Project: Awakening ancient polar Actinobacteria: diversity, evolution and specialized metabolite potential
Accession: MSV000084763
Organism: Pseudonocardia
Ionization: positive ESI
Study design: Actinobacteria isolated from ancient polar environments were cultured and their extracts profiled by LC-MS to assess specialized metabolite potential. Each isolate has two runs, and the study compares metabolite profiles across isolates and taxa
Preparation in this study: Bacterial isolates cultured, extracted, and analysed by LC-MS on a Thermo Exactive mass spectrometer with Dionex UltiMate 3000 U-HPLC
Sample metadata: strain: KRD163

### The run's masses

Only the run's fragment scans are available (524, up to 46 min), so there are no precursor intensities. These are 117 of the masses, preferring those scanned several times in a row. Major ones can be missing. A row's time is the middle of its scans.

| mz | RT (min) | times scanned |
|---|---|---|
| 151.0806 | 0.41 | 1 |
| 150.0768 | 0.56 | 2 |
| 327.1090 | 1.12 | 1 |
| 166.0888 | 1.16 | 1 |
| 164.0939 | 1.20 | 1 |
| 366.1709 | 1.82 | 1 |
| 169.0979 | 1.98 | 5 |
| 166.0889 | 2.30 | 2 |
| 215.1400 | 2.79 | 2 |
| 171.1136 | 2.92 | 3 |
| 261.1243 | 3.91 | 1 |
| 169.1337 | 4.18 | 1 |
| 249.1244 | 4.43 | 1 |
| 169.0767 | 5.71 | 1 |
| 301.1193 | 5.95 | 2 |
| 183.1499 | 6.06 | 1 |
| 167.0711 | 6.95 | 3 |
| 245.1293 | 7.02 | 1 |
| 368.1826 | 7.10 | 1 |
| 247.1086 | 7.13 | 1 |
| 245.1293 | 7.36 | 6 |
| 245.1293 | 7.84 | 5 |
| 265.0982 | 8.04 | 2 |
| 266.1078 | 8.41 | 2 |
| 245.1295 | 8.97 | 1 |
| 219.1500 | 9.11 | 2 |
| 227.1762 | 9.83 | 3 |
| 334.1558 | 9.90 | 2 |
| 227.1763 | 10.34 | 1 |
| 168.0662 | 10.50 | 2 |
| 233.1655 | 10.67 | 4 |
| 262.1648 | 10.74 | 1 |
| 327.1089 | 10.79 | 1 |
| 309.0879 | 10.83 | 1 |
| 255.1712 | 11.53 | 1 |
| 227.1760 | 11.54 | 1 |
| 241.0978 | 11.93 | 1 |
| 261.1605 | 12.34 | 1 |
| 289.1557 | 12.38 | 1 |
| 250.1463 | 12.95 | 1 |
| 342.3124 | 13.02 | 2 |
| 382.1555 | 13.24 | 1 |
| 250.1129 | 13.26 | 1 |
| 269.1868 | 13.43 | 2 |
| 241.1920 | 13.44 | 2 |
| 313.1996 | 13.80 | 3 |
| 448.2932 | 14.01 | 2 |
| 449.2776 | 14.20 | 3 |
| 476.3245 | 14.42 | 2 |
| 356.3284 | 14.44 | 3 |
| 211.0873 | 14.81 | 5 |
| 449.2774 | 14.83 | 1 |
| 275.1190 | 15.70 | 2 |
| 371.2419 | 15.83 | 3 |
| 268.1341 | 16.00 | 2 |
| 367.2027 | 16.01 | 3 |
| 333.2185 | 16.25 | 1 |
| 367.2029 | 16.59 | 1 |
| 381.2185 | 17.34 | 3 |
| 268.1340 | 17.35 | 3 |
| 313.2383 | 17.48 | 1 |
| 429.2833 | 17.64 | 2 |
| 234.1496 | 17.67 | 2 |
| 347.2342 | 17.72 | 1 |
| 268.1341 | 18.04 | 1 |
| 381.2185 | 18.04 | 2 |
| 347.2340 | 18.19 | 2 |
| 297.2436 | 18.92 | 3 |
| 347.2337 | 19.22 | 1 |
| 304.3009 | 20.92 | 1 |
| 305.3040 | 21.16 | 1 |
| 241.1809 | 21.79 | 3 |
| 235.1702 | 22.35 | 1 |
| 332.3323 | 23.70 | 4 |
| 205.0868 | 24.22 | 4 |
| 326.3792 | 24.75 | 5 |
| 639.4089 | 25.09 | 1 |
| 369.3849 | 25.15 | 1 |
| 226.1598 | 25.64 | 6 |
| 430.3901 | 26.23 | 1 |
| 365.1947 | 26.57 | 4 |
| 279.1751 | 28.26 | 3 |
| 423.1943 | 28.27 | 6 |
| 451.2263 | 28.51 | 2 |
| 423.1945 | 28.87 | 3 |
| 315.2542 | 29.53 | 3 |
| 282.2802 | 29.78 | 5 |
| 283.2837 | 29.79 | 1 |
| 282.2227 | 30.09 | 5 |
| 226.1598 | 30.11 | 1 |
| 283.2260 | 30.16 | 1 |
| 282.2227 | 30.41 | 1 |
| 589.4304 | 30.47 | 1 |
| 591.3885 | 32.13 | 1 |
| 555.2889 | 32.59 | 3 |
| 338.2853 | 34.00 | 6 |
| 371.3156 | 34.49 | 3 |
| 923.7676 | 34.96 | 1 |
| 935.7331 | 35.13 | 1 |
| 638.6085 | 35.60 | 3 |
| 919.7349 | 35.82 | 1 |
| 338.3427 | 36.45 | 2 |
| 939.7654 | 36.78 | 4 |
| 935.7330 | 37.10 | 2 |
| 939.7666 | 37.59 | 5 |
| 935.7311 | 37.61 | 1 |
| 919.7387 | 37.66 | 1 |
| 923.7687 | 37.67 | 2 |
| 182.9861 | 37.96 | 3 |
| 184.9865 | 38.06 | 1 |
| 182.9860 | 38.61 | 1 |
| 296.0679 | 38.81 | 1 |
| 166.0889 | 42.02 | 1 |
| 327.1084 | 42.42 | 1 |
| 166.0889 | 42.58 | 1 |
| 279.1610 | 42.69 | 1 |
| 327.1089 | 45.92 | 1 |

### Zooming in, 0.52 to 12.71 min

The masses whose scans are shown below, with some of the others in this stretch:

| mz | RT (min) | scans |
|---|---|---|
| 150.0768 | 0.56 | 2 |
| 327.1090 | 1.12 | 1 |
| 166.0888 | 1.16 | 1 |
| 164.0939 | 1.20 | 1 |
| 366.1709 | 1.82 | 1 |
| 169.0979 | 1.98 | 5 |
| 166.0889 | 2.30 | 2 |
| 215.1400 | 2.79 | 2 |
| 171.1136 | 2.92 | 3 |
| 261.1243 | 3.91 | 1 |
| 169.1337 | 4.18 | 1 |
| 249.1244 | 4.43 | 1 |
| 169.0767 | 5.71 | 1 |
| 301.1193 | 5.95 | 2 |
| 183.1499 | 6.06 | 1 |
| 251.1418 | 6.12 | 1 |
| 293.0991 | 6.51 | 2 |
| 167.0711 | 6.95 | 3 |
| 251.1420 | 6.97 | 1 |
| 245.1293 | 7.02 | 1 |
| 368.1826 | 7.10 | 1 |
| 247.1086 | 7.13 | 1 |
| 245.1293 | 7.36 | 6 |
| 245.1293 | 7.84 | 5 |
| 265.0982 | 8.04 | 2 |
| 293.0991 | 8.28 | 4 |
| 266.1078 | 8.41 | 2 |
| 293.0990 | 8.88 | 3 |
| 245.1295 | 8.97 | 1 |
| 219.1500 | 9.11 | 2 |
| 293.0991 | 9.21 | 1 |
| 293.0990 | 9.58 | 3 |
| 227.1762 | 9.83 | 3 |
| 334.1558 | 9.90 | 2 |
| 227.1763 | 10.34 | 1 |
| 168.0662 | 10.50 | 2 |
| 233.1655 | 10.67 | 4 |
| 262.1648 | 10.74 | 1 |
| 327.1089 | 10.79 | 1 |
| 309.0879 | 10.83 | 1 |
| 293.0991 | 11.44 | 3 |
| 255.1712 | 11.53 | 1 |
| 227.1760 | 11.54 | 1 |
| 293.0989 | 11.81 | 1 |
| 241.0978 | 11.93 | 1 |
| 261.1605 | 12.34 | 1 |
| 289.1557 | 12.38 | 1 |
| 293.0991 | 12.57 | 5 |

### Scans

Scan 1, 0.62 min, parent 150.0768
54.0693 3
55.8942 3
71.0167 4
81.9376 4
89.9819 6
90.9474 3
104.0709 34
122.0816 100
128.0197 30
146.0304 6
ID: Ion formula C5H12NO4+; adduct and structure open. Confidence 0.98.
Annotated peaks: 122.0816 C4H12NO3+; 104.0709 C4H10NO2+
Candidates for C5H11NO4 [M+H]+, with the chance of each: N-(2,3,4-trihydroxybutyl)formamide, O=CNCC(O)C(O)CO: 0.09; O=CON(CCO)CCO (in silico): 0.04; N-[1,3-dihydroxy-2-(hydroxymethyl)propan-2-yl]formamide, O=CNC(CO)(CO)CO: 0.03; something else: 0.84

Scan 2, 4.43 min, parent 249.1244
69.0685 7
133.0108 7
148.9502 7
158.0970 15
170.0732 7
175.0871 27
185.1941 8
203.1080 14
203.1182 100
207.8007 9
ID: Ion formula C13H17N2O3+; adduct and structure open. Confidence 0.95.
Annotated peaks: 203.1182 C12H15N2O+; 175.0871 C10H11N2O+; 158.0970 C11H12N+

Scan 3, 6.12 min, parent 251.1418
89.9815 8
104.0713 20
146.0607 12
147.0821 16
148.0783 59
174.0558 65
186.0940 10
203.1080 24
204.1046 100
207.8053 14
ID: Small ions: 104.0713 C4H10NO2+.

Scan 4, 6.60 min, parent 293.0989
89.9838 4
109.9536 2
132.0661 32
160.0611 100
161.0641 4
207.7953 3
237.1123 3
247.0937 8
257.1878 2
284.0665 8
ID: Ion formula probably C10H17N2O8+. This spectrum alone may not be enough to confirm it. Confidence 0.65.
Annotated peaks: 247.0937 C9H15N2O6+; 160.0611 C6H10NO4+; 132.0661 C5H10NO3+
Candidates for C10H16N2O8 [M+H]+, with the chance of each: EDTA, O=C(O)CN(CCN(CC(=O)O)CC(=O)O)CC(=O)O: 0.42; something else: 0.58

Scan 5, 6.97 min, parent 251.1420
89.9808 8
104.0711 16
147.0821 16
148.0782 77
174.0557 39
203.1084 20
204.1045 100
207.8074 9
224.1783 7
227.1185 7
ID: Small ions: 104.0711 C4H10NO2+.

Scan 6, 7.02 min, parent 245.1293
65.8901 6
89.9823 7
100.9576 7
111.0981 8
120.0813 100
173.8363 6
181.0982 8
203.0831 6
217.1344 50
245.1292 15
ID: C14H17N2O2+; most likely C14H16N2O2 as [M+H]+. No structure assigned. Confidence 0.78. Likely class: Carboxylic acids and derivatives.
Annotated peaks: 245.1292 C14H17N2O2+ (precursor); 217.1344 C13H17N2O+; 181.0982 C9H13N2O2+; 120.0813 C8H10N+
Candidates for C14H16N2O2 [M+H]+, with the chance of each: cyclo(L-Phe-D-Pro), O=C1NC(Cc2ccccc2)C(=O)N2CCCC12: 0.30; CC1C(=O)N2CCCC2C(=O)N1c1ccccc1: 0.05; something else: 0.65

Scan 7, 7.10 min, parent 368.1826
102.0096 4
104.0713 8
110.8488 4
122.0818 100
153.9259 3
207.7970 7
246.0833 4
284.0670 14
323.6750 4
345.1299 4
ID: Small ions: 122.0818 C4H12NO3+, 104.0713 C4H10NO2+. Ranked ion formulas (unconfirmed): C17H26N3O6+, score 0.18.

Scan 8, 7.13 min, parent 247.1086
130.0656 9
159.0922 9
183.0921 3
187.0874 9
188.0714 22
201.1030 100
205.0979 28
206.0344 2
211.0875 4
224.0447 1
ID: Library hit: N-Acetyltryptophan; C13H14N2O3; [M+H]+; CC(=O)NC(Cc1c[nH]c2ccccc12)C(=O)O. Compound class: Organic acids and derivatives > Carboxylic acids and derivatives.
Annotated peaks: 211.0875 C13H11N2O+; 205.0979 C11H13N2O2+; 201.1030 C12H13N2O+; 188.0714 C11H10NO2+ from *C(Cc1c[nH]c2ccccc12)C(=O)O; 187.0874 C11H11N2O+; 183.0921 C12H11N2+; 159.0922 C10H11N2+ tryptophan immonium; 130.0656 C9H8N+ indolylmethyl (quinolinium)

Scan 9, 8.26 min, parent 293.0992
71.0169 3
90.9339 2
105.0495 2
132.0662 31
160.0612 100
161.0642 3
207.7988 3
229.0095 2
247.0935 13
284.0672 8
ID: Ion formula probably C10H17N2O8+. This spectrum alone may not be enough to confirm it. Confidence 0.65.
Annotated peaks: 247.0935 C9H15N2O6+; 160.0612 C6H10NO4+; 132.0662 C5H10NO3+
Candidates for C10H16N2O8 [M+H]+, with the chance of each: EDTA, O=C(O)CN(CCN(CC(=O)O)CC(=O)O)CC(=O)O: 0.42; something else: 0.58

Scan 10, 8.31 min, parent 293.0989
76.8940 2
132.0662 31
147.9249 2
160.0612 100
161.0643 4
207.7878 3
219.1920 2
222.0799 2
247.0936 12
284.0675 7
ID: Likely EDTA, O=C(O)CN(CCN(CC(=O)O)CC(=O)O)CC(=O)O or a close isomer (C10H16N2O8, [M+H]+). Confidence 0.84. Likely class: Carboxylic acids and derivatives.
Annotated peaks: 247.0936 C9H15N2O6+; 160.0612 C6H10NO4+; 132.0662 C5H10NO3+
Candidates for C10H16N2O8 [M+H]+, with the chance of each: EDTA, O=C(O)CN(CCN(CC(=O)O)CC(=O)O)CC(=O)O: 0.47; something else: 0.53

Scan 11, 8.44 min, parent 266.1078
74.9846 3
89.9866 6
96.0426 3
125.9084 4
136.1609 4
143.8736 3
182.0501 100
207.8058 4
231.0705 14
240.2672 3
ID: Likely CSc1nc(NCC=C(C)CO)c2[nH]cnc2n1 (C11H15N5OS, [M+H]+). Confidence 0.74. Likely class: Imidazopyrimidines. This scan alone may not settle the call.
Annotated peaks: 231.0705 C11H11N4S+; 182.0501 C6H8N5S+ from *Nc1nc(SC)nc2nc[nH]c12
Candidates for C11H15N5OS [M+H]+, with the chance of each: CSc1nc(NCC=C(C)CO)c2[nH]cnc2n1: 0.74; something else: 0.26

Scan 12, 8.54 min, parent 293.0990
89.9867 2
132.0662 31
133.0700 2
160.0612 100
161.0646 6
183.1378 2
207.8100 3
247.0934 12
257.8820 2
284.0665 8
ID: Ion formula probably C10H17N2O8+. This spectrum alone may not be enough to confirm it. Confidence 0.66.
Annotated peaks: 247.0934 C9H15N2O6+; 160.0612 C6H10NO4+; 132.0662 C5H10NO3+
Candidates for C10H16N2O8 [M+H]+, with the chance of each: EDTA, O=C(O)CN(CCN(CC(=O)O)CC(=O)O)CC(=O)O: 0.48; something else: 0.52

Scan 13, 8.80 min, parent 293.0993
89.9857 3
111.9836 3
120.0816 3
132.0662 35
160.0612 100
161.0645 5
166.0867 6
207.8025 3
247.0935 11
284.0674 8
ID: Likely EDTA, O=C(O)CN(CCN(CC(=O)O)CC(=O)O)CC(=O)O or a close isomer (C10H16N2O8, [M+H]+). Confidence 0.82. Likely class: Carboxylic acids and derivatives.
Annotated peaks: 247.0935 C9H15N2O6+; 166.0867 C9H12NO2+; 160.0612 C6H10NO4+; 132.0662 C5H10NO3+
Candidates for C10H16N2O8 [M+H]+, with the chance of each: EDTA, O=C(O)CN(CCN(CC(=O)O)CC(=O)O)CC(=O)O: 0.46; something else: 0.54

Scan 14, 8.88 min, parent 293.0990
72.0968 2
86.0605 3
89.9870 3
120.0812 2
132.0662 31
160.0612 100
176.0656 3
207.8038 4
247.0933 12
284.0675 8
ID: Likely EDTA, O=C(O)CN(CCN(CC(=O)O)CC(=O)O)CC(=O)O or a close isomer (C10H16N2O8, [M+H]+). Confidence 0.82. Likely class: Carboxylic acids and derivatives.
Annotated peaks: 247.0933 C9H15N2O6+; 160.0612 C6H10NO4+; 132.0662 C5H10NO3+
Candidates for C10H16N2O8 [M+H]+, with the chance of each: EDTA, O=C(O)CN(CCN(CC(=O)O)CC(=O)O)CC(=O)O: 0.46; something else: 0.54

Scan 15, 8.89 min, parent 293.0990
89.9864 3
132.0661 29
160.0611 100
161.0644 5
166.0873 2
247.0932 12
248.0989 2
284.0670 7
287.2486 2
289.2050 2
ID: Likely EDTA, O=C(O)CN(CCN(CC(=O)O)CC(=O)O)CC(=O)O or a close isomer (C10H16N2O8, [M+H]+). Confidence 0.84. Likely class: Carboxylic acids and derivatives.
Annotated peaks: 247.0932 C9H15N2O6+; 160.0611 C6H10NO4+; 132.0661 C5H10NO3+
Candidates for C10H16N2O8 [M+H]+, with the chance of each: EDTA, O=C(O)CN(CCN(CC(=O)O)CC(=O)O)CC(=O)O: 0.46; something else: 0.54

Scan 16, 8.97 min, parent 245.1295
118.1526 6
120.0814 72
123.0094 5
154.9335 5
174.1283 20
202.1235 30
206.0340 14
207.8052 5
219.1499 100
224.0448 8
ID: Ion formula probably C14H17N2O2+. Confidence 0.61.
Annotated peaks: 202.1235 C13H16NO+; 174.1283 C12H16N+; 120.0814 C8H10N+
Candidates for C14H16N2O2 [M+H]+, with the chance of each: cyclo(L-Phe-D-Pro), O=C1NC(Cc2ccccc2)C(=O)N2CCCC12: 0.10; something else: 0.90

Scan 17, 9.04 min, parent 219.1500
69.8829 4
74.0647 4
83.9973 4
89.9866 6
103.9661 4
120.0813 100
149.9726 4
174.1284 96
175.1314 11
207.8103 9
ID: Ion formula C13H19N2O+; adduct and structure open. Confidence 0.98. Likely class: Carboxylic acids and derivatives. This scan alone may not settle the call.
Annotated peaks: 174.1284 C12H16N+; 120.0813 C8H10N+
Candidates, with the chance of each: 3-benzyl-6,6-dimethylpiperazin-2-one, CC1(C)CNC(Cc2ccccc2)C(=O)N1 as [M+H]+: 0.13; 2-[(2-hydroxy-2-phenylethyl)amino]-3-methylbutanamide, CC(C)C(NCC(O)c1ccccc1)C(N)=O as [M+H-H2O]+: 0.03; something else: 0.84

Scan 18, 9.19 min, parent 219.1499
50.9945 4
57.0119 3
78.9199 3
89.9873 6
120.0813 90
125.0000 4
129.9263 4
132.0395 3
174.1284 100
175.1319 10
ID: C13H19N2O+; most likely C13H18N2O as [M+H]+. No structure assigned. Confidence 0.76.
Annotated peaks: 174.1284 C12H16N+; 120.0813 C8H10N+

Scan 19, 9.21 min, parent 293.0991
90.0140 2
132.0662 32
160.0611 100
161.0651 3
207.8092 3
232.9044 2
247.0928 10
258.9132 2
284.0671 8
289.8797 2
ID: Ion formula probably C10H17N2O8+. This spectrum alone may not be enough to confirm it. Confidence 0.67.
Annotated peaks: 247.0928 C9H15N2O6+; 160.0611 C6H10NO4+; 132.0662 C5H10NO3+
Candidates for C10H16N2O8 [M+H]+, with the chance of each: EDTA, O=C(O)CN(CCN(CC(=O)O)CC(=O)O)CC(=O)O: 0.48; something else: 0.52

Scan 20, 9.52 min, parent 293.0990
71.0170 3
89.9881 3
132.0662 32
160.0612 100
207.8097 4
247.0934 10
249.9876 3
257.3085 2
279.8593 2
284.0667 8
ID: Ion formula probably C10H17N2O8+. This spectrum alone may not be enough to confirm it. Confidence 0.66.
Annotated peaks: 247.0934 C9H15N2O6+; 160.0612 C6H10NO4+; 132.0662 C5H10NO3+
Candidates for C10H16N2O8 [M+H]+, with the chance of each: EDTA, O=C(O)CN(CCN(CC(=O)O)CC(=O)O)CC(=O)O: 0.48; something else: 0.52

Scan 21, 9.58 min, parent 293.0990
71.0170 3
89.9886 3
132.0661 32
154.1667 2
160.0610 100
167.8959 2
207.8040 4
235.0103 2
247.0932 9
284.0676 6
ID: Ion formula probably C10H17N2O8+. This spectrum alone may not be enough to confirm it. Confidence 0.66.
Annotated peaks: 247.0932 C9H15N2O6+; 160.0610 C6H10NO4+; 132.0661 C5H10NO3+
Candidates for C10H16N2O8 [M+H]+, with the chance of each: EDTA, O=C(O)CN(CCN(CC(=O)O)CC(=O)O)CC(=O)O: 0.48; something else: 0.52

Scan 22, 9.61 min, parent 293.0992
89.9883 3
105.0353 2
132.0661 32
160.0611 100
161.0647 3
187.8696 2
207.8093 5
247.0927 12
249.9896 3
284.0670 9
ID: Ion formula probably C10H17N2O8+. This spectrum alone may not be enough to confirm it. Confidence 0.63.
Annotated peaks: 247.0927 C9H15N2O6+; 160.0611 C6H10NO4+; 132.0661 C5H10NO3+
Candidates for C10H16N2O8 [M+H]+, with the chance of each: EDTA, O=C(O)CN(CCN(CC(=O)O)CC(=O)O)CC(=O)O: 0.42; something else: 0.58

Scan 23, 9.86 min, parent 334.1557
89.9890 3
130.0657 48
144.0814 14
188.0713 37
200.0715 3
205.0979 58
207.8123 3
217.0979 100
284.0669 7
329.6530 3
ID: Likely O=C(O)C(Cc1c[nH]c2ccccc12)NCc1c[nH]c2ccccc12 or a close isomer (C20H19N3O2, [M+H]+). Confidence 0.76. Likely class: Indoles and derivatives.
Annotated peaks: 217.0979 C12H13N2O2+; 205.0979 C11H13N2O2+; 188.0713 C11H10NO2+; 144.0814 C10H10N+; 130.0657 C9H8N+
Candidates for C20H19N3O2 [M+H]+, with the chance of each: O=C(O)C(Cc1c[nH]c2ccccc12)NCc1c[nH]c2ccccc12: 0.41; something else: 0.59

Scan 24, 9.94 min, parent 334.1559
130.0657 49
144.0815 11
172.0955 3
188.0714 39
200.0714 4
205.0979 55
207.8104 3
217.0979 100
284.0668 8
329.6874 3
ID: Likely O=C(O)C(Cc1c[nH]c2ccccc12)NCc1c[nH]c2ccccc12 or a close isomer (C20H19N3O2, [M+H]+). Confidence 0.76. Likely class: Indoles and derivatives.
Annotated peaks: 217.0979 C12H13N2O2+; 205.0979 C11H13N2O2+; 188.0714 C11H10NO2+; 144.0815 C10H10N+; 130.0657 C9H8N+
Candidates for C20H19N3O2 [M+H]+, with the chance of each: O=C(O)C(Cc1c[nH]c2ccccc12)NCc1c[nH]c2ccccc12: 0.41; something else: 0.59

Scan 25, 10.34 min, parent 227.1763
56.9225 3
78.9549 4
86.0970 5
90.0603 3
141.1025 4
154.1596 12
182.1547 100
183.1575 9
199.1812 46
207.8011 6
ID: C12H23N2O2+; most likely C12H22N2O2 as [M+H]+. No structure assigned. Confidence 0.72. Likely class: Carboxylic acids and derivatives. This scan alone may not settle the call.
Annotated peaks: 199.1812 C11H23N2O+; 182.1547 C11H20NO+; 154.1596 C10H20N+; 86.0970 C5H12N+
Candidates for C12H22N2O2 [M+H]+, with the chance of each: Cyclo-(Leu-Ile), CCC(C)C1N=C(O)C(CC(C)C)N=C1O: 0.28; Cyclo(L-leucyl-leucyl), CC(C)CC1NC(=O)C(CC(C)C)NC1=O: 0.11; something else: 0.61

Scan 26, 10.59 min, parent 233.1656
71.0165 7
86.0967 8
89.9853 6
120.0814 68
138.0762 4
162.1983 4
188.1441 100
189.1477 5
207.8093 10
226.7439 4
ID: Ion formula probably C14H21N2O+. This ion alone may not settle the call. Confidence 0.83.
Annotated peaks: 188.1441 C13H18N+; 120.0814 C8H10N+; 86.0967 C5H12N+

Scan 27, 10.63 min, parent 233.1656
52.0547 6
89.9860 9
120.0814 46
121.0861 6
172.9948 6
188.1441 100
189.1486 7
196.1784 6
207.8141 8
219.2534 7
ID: Ion formula probably C14H21N2O+. This ion alone may not settle the call. Confidence 0.79.
Annotated peaks: 188.1441 C13H18N+; 120.0814 C8H10N+

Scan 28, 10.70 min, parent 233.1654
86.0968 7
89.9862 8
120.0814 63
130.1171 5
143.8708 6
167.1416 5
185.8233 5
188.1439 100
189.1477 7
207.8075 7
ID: Ion formula probably C14H21N2O+. This ion alone may not settle the call. Confidence 0.64.
Annotated peaks: 188.1439 C13H18N+; 120.0814 C8H10N+; 86.0968 C5H12N+

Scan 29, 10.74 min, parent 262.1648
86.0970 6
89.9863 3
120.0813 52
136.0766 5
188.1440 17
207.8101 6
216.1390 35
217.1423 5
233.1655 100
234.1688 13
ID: Small ions: 120.0813 C8H10N+, 86.0970 C5H12N+.

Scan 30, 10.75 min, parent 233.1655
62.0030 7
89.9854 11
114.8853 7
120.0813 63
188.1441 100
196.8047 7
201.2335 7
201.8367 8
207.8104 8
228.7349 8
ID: Ion formula probably C14H21N2O+. Confidence 0.54.
Annotated peaks: 188.1441 C13H18N+; 120.0813 C8H10N+; 62.0030 C4N+
Candidates for C14H20N2O [M+H]+, with the chance of each: 2-(cyclopentylamino)-3-phenylpropanamide, NC(=O)C(Cc1ccccc1)NC1CCCC1: 0.11; something else: 0.89

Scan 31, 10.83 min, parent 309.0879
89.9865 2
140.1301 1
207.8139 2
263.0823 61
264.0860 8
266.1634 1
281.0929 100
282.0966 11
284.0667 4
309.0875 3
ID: Likely Flazin, O=C(O)c1cc2c([nH]c3ccccc32)c(-c2ccc(CO)o2)n1 (C17H12N2O4, [M+H]+). Confidence 0.76.
Annotated peaks: 309.0875 C17H13N2O4+ (precursor); 281.0929 C16H13N2O3+; 263.0823 C16H11N2O2+
Candidates for C17H12N2O4 [M+H]+, with the chance of each: Flazin, O=C(O)c1cc2c([nH]c3ccccc32)c(-c2ccc(CO)o2)n1: 0.76; something else: 0.24

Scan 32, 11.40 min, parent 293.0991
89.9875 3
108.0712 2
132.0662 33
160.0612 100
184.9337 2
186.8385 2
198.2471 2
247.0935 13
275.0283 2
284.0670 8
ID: Likely EDTA, O=C(O)CN(CCN(CC(=O)O)CC(=O)O)CC(=O)O or a close isomer (C10H16N2O8, [M+H]+). Confidence 0.84. Likely class: Carboxylic acids and derivatives.
Annotated peaks: 247.0935 C9H15N2O6+; 160.0612 C6H10NO4+; 132.0662 C5H10NO3+
Candidates for C10H16N2O8 [M+H]+, with the chance of each: EDTA, O=C(O)CN(CCN(CC(=O)O)CC(=O)O)CC(=O)O: 0.46; something else: 0.54

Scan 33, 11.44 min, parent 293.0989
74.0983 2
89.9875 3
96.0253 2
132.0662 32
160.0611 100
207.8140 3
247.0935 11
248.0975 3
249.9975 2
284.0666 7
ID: Ion formula probably C10H17N2O8+. This spectrum alone may not be enough to confirm it. Confidence 0.68.
Annotated peaks: 247.0935 C9H15N2O6+; 160.0611 C6H10NO4+; 132.0662 C5H10NO3+
Candidates for C10H16N2O8 [M+H]+, with the chance of each: EDTA, O=C(O)CN(CCN(CC(=O)O)CC(=O)O)CC(=O)O: 0.48; something else: 0.52

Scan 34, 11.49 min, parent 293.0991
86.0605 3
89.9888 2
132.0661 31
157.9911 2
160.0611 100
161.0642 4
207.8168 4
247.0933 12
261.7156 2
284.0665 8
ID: Ion formula probably C10H17N2O8+. This spectrum alone may not be enough to confirm it. Confidence 0.68.
Annotated peaks: 247.0933 C9H15N2O6+; 160.0611 C6H10NO4+; 132.0661 C5H10NO3+
Candidates for C10H16N2O8 [M+H]+, with the chance of each: EDTA, O=C(O)CN(CCN(CC(=O)O)CC(=O)O)CC(=O)O: 0.48; something else: 0.52

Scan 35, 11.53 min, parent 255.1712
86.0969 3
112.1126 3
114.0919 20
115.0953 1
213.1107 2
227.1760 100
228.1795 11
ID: C13H23N2O3+; most likely C13H22N2O3 as [M+H]+. No structure assigned. Confidence 0.89. Likely class: Carboxylic acids and derivatives.
Annotated peaks: 227.1760 C12H23N2O2+; 114.0919 C6H12NO+

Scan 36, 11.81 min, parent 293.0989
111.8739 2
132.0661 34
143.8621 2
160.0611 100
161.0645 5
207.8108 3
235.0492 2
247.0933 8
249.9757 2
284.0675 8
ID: Likely EDTA, O=C(O)CN(CCN(CC(=O)O)CC(=O)O)CC(=O)O or a close isomer (C10H16N2O8, [M+H]+). Confidence 0.84. Likely class: Carboxylic acids and derivatives.
Annotated peaks: 247.0933 C9H15N2O6+; 160.0611 C6H10NO4+; 132.0661 C5H10NO3+
Candidates for C10H16N2O8 [M+H]+, with the chance of each: EDTA, O=C(O)CN(CCN(CC(=O)O)CC(=O)O)CC(=O)O: 0.46; something else: 0.54

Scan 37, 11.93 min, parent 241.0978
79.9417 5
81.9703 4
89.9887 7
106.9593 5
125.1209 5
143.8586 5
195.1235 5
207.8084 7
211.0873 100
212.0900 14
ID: Ion formula probably C14H13N2O2+. Confidence 0.74.
Annotated peaks: 211.0873 C13H11N2O+

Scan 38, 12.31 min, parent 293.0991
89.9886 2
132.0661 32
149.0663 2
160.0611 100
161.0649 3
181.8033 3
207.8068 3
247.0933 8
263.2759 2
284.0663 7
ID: [M+H]+ of C10H16N2O8; best candidate, uncertain: EDTA, O=C(O)CN(CCN(CC(=O)O)CC(=O)O)CC(=O)O. Confidence 0.53. Likely class: Carboxylic acids and derivatives. This scan alone may not settle the call.
Annotated peaks: 247.0933 C9H15N2O6+; 160.0611 C6H10NO4+; 132.0661 C5H10NO3+
Candidates for C10H16N2O8 [M+H]+, with the chance of each: EDTA, O=C(O)CN(CCN(CC(=O)O)CC(=O)O)CC(=O)O: 0.53; O=COCN(CCN(CC(=O)O)CC(=O)O)COC=O: 0.05; EDDS, O=C(O)CC(NCCNC(CC(=O)O)C(=O)O)C(=O)O: 0.04; something else: 0.38

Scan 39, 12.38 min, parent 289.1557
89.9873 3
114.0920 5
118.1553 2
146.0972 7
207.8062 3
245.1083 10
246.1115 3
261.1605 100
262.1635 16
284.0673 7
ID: Mass differences fit CO to 261.1605. Small ions: 146.0972 C10H12N+, 114.0920 C6H12NO+. Ranked ion formulas (unconfirmed): C16H21N2O3+, score 0.50.

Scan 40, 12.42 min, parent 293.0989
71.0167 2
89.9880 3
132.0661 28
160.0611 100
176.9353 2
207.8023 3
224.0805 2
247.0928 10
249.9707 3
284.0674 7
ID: Likely EDTA, O=C(O)CN(CCN(CC(=O)O)CC(=O)O)CC(=O)O or a close isomer (C10H16N2O8, [M+H]+). Confidence 0.83. Likely class: Carboxylic acids and derivatives.
Annotated peaks: 247.0928 C9H15N2O6+; 160.0611 C6H10NO4+; 132.0661 C5H10NO3+
Candidates for C10H16N2O8 [M+H]+, with the chance of each: EDTA, O=C(O)CN(CCN(CC(=O)O)CC(=O)O)CC(=O)O: 0.46; something else: 0.54

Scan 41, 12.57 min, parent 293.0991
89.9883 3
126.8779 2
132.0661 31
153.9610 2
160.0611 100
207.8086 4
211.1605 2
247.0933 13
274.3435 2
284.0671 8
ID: Ion formula probably C10H17N2O8+. This spectrum alone may not be enough to confirm it. Confidence 0.66.
Annotated peaks: 247.0933 C9H15N2O6+; 160.0611 C6H10NO4+; 132.0661 C5H10NO3+
Candidates for C10H16N2O8 [M+H]+, with the chance of each: EDTA, O=C(O)CN(CCN(CC(=O)O)CC(=O)O)CC(=O)O: 0.48; something else: 0.52

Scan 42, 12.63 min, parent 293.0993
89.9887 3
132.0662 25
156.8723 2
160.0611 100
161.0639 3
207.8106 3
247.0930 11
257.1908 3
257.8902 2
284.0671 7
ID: Likely EDTA, O=C(O)CN(CCN(CC(=O)O)CC(=O)O)CC(=O)O or a close isomer (C10H16N2O8, [M+H]+). Confidence 0.83. Likely class: Carboxylic acids and derivatives.
Annotated peaks: 247.0930 C9H15N2O6+; 160.0611 C6H10NO4+; 132.0662 C5H10NO3+
Candidates for C10H16N2O8 [M+H]+, with the chance of each: EDTA, O=C(O)CN(CCN(CC(=O)O)CC(=O)O)CC(=O)O: 0.46; something else: 0.54

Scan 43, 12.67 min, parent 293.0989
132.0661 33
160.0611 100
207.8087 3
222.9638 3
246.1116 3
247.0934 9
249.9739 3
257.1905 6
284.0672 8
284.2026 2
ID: Ion formula probably C10H17N2O8+. This spectrum alone may not be enough to confirm it. Confidence 0.72.
Annotated peaks: 247.0934 C9H15N2O6+; 160.0611 C6H10NO4+; 132.0661 C5H10NO3+
Candidates for C10H16N2O8 [M+H]+, with the chance of each: EDTA, O=C(O)CN(CCN(CC(=O)O)CC(=O)O)CC(=O)O: 0.48; something else: 0.52

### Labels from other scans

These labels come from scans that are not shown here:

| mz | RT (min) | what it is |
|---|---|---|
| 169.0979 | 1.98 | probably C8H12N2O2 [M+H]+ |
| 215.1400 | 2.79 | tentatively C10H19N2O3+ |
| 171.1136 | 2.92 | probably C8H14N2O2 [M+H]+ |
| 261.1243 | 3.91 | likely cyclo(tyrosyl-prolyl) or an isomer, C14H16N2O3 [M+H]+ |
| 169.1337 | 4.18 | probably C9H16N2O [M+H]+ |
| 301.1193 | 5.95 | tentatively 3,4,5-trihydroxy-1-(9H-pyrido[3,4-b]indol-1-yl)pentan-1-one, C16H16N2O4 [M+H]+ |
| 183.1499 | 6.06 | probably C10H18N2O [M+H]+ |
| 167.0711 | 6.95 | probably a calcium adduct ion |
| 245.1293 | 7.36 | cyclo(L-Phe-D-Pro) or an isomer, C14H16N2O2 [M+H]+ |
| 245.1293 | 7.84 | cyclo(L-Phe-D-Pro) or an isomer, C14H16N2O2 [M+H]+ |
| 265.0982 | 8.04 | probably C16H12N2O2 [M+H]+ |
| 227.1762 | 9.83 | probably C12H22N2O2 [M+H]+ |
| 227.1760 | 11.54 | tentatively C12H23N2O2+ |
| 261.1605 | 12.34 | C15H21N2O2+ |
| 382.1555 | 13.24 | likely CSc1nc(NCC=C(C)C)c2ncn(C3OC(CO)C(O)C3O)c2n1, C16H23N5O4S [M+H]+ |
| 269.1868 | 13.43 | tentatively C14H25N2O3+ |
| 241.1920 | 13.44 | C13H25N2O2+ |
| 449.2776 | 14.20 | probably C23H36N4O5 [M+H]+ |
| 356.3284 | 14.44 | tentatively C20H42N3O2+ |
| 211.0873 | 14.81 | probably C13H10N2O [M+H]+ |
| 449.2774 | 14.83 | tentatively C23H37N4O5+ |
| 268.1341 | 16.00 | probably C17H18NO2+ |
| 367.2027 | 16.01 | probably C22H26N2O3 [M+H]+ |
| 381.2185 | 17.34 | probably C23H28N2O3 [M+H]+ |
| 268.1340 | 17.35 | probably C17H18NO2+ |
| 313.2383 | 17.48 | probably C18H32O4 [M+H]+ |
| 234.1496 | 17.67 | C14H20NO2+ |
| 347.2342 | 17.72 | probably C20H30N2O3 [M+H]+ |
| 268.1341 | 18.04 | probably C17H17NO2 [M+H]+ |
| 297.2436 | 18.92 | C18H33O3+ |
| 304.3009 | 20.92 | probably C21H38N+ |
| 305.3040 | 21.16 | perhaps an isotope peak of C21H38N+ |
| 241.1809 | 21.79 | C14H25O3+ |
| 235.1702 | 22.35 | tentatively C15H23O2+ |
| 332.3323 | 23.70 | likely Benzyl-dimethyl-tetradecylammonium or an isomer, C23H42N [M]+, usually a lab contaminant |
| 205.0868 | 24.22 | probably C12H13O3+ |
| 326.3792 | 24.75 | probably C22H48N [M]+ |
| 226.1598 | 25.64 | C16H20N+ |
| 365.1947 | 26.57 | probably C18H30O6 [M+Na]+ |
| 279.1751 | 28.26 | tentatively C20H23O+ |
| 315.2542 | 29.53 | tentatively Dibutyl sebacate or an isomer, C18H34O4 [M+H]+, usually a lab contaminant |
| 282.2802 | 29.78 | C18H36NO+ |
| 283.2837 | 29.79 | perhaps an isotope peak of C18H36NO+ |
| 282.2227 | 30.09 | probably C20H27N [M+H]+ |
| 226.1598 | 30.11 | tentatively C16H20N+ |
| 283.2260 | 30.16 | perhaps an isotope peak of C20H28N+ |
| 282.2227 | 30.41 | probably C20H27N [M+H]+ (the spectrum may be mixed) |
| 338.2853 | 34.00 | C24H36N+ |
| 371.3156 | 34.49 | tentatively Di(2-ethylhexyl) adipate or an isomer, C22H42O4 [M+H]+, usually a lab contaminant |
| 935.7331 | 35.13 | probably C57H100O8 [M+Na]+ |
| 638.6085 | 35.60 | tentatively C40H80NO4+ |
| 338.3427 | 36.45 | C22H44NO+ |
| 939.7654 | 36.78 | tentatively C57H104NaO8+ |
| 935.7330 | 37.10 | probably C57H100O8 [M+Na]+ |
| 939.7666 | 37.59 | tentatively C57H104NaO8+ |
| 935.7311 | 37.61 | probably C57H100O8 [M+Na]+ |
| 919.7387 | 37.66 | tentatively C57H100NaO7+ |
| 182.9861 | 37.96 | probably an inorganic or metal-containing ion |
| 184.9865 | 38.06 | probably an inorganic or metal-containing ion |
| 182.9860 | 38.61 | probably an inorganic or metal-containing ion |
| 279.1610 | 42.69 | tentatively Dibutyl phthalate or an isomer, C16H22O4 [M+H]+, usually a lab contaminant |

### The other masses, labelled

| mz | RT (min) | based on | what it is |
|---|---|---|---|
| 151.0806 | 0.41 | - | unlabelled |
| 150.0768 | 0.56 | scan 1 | C5H12NO4+ |
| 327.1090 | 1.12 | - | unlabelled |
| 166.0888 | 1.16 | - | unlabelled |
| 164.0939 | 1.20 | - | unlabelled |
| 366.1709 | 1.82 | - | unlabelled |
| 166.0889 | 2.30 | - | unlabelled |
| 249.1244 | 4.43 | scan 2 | C13H17N2O3+ |
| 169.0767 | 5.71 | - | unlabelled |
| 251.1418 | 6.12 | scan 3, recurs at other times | unlabelled (perhaps background, or a peak's tail) |
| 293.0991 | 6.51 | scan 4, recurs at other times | tentatively C10H17N2O8+ (perhaps background, or a peak's tail) |
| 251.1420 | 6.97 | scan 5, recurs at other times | unlabelled (perhaps background, or a peak's tail) |
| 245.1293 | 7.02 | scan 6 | probably C14H16N2O2 [M+H]+ |
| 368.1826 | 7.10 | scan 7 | unlabelled |
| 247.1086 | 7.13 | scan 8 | putatively N-Acetyltryptophan, C13H14N2O3 [M+H]+ |
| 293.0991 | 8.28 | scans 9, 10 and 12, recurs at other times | likely EDTA or an isomer, C10H16N2O8 [M+H]+, usually a lab contaminant (perhaps background, or a peak's tail) |
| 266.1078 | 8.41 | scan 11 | likely CSc1nc(NCC=C(C)CO)c2[nH]cnc2n1, C11H15N5OS [M+H]+ |
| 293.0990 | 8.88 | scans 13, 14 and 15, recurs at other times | likely EDTA or an isomer, C10H16N2O8 [M+H]+, usually a lab contaminant (perhaps background, or a peak's tail) |
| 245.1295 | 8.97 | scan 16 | tentatively C14H17N2O2+ |
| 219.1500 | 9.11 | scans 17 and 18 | probably C13H18N2O [M+H]+ |
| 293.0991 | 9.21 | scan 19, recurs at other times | tentatively C10H17N2O8+ (perhaps background, or a peak's tail) |
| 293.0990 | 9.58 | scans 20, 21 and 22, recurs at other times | tentatively C10H17N2O8+ (perhaps background, or a peak's tail) |
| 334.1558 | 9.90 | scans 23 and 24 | likely O=C(O)C(Cc1c[nH]c2ccccc12)NCc1c[nH]c2ccccc12 or an isomer, C20H19N3O2 [M+H]+ |
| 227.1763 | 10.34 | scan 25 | probably C12H22N2O2 [M+H]+ |
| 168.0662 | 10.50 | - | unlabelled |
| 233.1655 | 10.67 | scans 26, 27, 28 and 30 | tentatively C14H21N2O+ |
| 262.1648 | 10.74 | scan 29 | unlabelled |
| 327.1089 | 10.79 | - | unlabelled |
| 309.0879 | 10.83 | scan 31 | likely Flazin, C17H12N2O4 [M+H]+ |
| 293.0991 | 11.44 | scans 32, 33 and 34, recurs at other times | likely EDTA or an isomer, C10H16N2O8 [M+H]+, usually a lab contaminant (perhaps background, or a peak's tail) |
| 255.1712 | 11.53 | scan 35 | probably C13H22N2O3 [M+H]+ |
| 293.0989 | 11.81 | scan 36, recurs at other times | likely EDTA or an isomer, C10H16N2O8 [M+H]+, usually a lab contaminant (perhaps background, or a peak's tail) |
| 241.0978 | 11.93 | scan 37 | tentatively C14H13N2O2+ |
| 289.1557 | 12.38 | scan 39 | unlabelled |
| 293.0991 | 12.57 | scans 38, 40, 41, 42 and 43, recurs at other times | likely EDTA or an isomer, C10H16N2O8 [M+H]+, usually a lab contaminant (perhaps background, or a peak's tail) |
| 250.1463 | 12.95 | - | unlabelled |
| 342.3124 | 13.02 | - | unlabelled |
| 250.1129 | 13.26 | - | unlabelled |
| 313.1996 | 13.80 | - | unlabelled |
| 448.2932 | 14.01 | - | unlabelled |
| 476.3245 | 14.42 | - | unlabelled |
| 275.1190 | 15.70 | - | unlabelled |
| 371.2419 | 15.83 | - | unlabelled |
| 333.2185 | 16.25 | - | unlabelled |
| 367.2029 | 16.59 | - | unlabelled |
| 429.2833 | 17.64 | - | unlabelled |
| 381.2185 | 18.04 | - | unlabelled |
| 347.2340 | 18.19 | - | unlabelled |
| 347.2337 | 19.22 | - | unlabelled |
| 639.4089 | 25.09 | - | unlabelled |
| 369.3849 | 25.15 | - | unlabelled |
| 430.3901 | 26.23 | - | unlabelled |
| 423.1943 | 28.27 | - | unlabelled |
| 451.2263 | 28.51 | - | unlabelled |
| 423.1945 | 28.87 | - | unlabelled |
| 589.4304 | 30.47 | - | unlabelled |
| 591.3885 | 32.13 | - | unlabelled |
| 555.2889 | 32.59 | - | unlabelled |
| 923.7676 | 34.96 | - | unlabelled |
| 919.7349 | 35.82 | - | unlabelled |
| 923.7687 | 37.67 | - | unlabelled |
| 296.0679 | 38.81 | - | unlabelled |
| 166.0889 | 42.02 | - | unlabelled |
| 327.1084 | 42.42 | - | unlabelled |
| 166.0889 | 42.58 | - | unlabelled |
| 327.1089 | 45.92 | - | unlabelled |